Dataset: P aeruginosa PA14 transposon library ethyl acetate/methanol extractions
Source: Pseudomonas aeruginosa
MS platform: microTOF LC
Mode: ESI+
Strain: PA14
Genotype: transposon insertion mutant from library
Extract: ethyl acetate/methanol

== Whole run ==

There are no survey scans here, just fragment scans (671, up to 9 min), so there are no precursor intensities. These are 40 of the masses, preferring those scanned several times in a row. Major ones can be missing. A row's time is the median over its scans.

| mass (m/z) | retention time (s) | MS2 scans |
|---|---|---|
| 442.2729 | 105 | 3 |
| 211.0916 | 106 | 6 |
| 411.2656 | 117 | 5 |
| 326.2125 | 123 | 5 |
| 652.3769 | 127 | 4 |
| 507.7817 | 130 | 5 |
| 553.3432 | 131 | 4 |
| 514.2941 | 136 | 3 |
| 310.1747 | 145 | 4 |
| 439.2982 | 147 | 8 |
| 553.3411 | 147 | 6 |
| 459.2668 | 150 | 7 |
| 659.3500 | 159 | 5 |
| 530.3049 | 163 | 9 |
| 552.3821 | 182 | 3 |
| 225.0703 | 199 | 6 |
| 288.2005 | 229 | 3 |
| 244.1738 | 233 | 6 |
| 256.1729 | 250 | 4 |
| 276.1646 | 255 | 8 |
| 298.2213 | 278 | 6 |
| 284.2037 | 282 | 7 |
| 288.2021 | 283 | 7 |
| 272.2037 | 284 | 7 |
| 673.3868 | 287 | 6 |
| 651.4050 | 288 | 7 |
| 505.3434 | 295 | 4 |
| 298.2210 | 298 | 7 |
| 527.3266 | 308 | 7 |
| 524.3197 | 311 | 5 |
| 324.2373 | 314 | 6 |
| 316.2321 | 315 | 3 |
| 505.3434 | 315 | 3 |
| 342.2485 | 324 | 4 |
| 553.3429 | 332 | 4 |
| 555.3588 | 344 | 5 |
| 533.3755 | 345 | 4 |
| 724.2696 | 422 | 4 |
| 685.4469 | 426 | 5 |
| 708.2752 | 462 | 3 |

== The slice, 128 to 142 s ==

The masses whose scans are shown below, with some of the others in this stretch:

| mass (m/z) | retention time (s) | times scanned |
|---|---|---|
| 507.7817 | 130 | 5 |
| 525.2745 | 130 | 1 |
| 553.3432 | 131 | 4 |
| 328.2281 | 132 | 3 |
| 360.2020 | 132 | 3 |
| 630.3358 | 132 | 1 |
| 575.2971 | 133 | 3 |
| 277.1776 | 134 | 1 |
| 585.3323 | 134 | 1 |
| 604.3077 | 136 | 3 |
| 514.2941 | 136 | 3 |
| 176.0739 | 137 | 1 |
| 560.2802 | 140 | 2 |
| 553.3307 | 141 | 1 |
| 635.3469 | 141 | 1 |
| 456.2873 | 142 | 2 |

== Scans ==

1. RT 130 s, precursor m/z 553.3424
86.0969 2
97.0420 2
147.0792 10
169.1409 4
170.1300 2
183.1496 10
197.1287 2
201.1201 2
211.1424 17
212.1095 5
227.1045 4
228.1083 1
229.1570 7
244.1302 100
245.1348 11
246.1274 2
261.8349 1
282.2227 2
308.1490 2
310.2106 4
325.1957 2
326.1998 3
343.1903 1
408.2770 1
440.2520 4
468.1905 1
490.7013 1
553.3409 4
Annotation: Best ion formula, uncertain: C26H45N6O7+. A better scan would help confirm this.
Fragment ions:
  183.1496 = C10H19N2O+
  244.1302 = C10H18N3O4+
  553.3409 = precursor
Ranked candidates for C26H44N6O7 [M+H]+:
  20% CC(C)CC(N)C(=O)N1CCCC1C(=O)NC(C(=O)N1CCCC1C(=O)NC(CCC(N)=O)C(=O)O)C(C)C
  4% CCC(C)C(N)C(=O)N1CCCC1C(=O)NC(C(=O)N1CCCC1C(=O)NC(CCC(N)=O)C(=O)O)C(C)C (in silico)
  76% not listed

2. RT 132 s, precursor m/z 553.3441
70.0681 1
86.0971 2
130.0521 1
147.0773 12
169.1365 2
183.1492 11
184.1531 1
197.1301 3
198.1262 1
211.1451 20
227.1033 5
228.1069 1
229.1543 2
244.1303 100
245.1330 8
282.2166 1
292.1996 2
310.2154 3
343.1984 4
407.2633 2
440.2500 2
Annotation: Tentatively CC(C)CC(N)C(=O)N1CCCC1C(=O)NC(C(=O)N1CCCC1C(=O)NC(CCC(N)=O)C(=O)O)C(C)C or a related isomer (C26H44N6O7, [M+H]+).
Fragment ions:
  147.0773 = C5H11N2O3+
  183.1492 = C10H19N2O+
  211.1451 = C11H19N2O2+

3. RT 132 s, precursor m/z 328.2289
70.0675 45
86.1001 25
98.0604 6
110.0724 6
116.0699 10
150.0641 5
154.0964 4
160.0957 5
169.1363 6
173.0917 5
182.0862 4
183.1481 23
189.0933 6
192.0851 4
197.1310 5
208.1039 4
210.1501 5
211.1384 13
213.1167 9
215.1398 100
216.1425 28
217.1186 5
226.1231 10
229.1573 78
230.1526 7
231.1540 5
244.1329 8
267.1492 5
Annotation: Best ion formula, uncertain: C21H30NO2+. This spectrum alone may not be enough to confirm it. Some main peaks are unassigned, so the spectrum may be mixed.

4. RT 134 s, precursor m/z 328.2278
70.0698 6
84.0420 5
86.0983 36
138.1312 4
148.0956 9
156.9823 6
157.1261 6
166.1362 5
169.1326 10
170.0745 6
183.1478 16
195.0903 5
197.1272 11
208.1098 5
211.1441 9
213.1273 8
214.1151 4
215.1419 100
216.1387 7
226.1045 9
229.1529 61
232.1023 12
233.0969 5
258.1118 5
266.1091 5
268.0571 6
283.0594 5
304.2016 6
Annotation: Best ion formula, uncertain: C16H30N3O4+. A better scan would help confirm this.
Fragment ions:
  86.0983 = C5H12N+
  148.0956 = C6H14NO3+
  169.1326 = C9H17N2O+
  183.1478 = C10H19N2O+
  197.1272 = C10H17N2O2+
  211.1441 = C11H19N2O2+
  213.1273 = C15H17O+
  215.1419 = C15H19O+
  216.1387 = C14H18NO+
  229.1529 = C11H21N2O3+
Ranked candidates for C16H29N3O4 [M+H]+:
  16% Ile-Pro-Val, CCC(C)C(N)C(=O)N1CCCC1C(=O)NC(C(=O)O)C(C)C
  11% CCC(C)C(NC(=O)C1CCCN1C(=O)C(N)C(C)C)C(=O)O
  6% Diprotin B, CC(C)CC(NC(=O)C1CCCN1C(=O)C(N)C(C)C)C(=O)O
  4% Leu-Pro-Val, CC(C)CC(N)C(=O)N1CCCC1C(=O)NC(C(=O)O)C(C)C
  63% not listed

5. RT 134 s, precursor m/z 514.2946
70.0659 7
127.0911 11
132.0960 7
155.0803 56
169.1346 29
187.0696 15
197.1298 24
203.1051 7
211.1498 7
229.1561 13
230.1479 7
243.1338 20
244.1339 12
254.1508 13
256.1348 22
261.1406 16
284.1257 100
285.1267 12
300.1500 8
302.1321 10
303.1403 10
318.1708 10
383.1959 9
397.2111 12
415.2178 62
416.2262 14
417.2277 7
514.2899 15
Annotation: Likely formula C23H39N5O8 ([M+H]+, ion C23H40N5O8+). A better scan would help confirm this.
Fragment ions:
  70.0659 = C4H8N+
  169.1346 = C9H17N2O+
  197.1298 = C10H17N2O2+
  211.1498 = C16H19+
  230.1479 = C10H20N3O3+
  243.1338 = C11H19N2O4+
  244.1339 = C15H18NO2+
  254.1508 = C12H20N3O3+
  256.1348 = C16H18NO2+
  261.1406 = C18H17N2+
  284.1257 = C12H18N3O5+
  300.1500 = C8H22N5O7+
  303.1403 = C14H23O7+
  318.1708 = C18H24NO4+
  415.2178 = C18H31N4O7+
  514.2899 = precursor

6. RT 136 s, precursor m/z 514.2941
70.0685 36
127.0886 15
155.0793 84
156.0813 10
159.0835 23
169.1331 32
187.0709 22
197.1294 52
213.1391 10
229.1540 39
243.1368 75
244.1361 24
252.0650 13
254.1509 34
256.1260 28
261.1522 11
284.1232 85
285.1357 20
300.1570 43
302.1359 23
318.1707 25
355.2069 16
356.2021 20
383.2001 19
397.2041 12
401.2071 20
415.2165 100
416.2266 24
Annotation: Best ion formula, uncertain: C23H40N5O8+. A better scan would help confirm this.
Fragment ions:
  169.1331 = C9H17N2O+
  187.0709 = C7H11N2O4+
  197.1294 = C10H17N2O2+
  213.1391 = C14H17N2+
  229.1540 = C11H21N2O3+
  243.1368 = C16H19O2+
  252.0650 = C15H10NO3+
  256.1260 = C6H18N5O6+
  285.1357 = C14H21O6+
  300.1570 = C13H22N3O5+
  302.1359 = C12H20N3O6+
  318.1707 = C18H24NO4+
  355.2069 = C14H31N2O8+
  356.2021 = C13H30N3O8+
  397.2041 = C18H29N4O6+
  415.2165 = C18H31N4O7+

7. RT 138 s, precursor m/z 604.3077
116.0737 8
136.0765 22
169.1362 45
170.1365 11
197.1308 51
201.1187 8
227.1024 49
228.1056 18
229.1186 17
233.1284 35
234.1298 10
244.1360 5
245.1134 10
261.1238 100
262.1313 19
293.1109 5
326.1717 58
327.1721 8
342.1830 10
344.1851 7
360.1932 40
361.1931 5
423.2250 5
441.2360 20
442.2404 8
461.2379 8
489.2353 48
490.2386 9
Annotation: [M+H]+ of C29H41N5O9; probably beta-casochemotide-1, CC(C)C(NC(=O)C1CCCN1C(=O)C(N)Cc1ccc(O)cc1)C(=O)NC(CCC(=O)O)C(=O)N1CCCC1C(=O)O or a near isomer. Class: Polypeptides.
Fragment ions:
  136.0765 = C8H10NO+
  227.1024 = C10H15N2O4+
  229.1186 = C10H17N2O4+
  233.1284 = C13H17N2O2+
  244.1360 = C15H18NO2+
  245.1134 = C10H17N2O5+
  261.1238 = C14H17N2O3+
  489.2353 = C24H33N4O7+

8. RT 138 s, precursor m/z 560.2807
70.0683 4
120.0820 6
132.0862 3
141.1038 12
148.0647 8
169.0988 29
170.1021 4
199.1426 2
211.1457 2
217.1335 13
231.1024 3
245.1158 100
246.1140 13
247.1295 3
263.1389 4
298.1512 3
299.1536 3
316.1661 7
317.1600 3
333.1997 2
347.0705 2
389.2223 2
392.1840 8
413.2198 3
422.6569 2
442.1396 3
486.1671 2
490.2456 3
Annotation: [M+H]+ of C27H37N5O8; probably CC(N)C(=O)N1CCCC1C(=O)NC(Cc1ccccc1)C(=O)N1CCCC1C(=O)NC(CCC(=O)O)C(=O)O or a near isomer.
Fragment ions:
  120.0820 = C8H10N+
  141.1038 = C7H13N2O+
  169.0988 = C8H13N2O2+
  217.1335 = C13H17N2O+
  246.1140 = C14H16NO3+
  263.1389 = C14H19N2O3+

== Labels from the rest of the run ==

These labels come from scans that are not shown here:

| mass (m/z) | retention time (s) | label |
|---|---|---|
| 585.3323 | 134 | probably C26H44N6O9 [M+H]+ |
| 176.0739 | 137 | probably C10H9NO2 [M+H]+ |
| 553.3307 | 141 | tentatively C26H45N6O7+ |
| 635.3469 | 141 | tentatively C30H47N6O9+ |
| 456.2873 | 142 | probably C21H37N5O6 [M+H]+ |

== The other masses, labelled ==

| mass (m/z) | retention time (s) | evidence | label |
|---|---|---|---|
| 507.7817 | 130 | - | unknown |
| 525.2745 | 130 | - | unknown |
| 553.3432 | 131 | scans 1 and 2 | tentatively CC(C)CC(N)C(=O)N1CCCC1C(=O)NC(C(=O)N1CCCC1C(=O)NC(CCC(N)=O)C(=O)O)C(C)C or an isomer, C26H44N6O7 [M+H]+ |
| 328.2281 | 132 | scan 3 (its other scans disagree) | tentatively C21H30NO2+ (the spectrum may be mixed) |
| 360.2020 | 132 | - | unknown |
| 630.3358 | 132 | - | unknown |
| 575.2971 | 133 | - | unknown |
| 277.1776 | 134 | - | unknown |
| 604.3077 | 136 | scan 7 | likely beta-casochemotide-1 or an isomer, C29H41N5O9 [M+H]+ |
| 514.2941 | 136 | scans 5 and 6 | probably C23H39N5O8 [M+H]+ |
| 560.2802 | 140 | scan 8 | likely CC(N)C(=O)N1CCCC1C(=O)NC(Cc1ccccc1)C(=O)N1CCCC1C(=O)NC(CCC(=O)O)C(=O)O or an isomer, C27H37N5O8 [M+H]+ |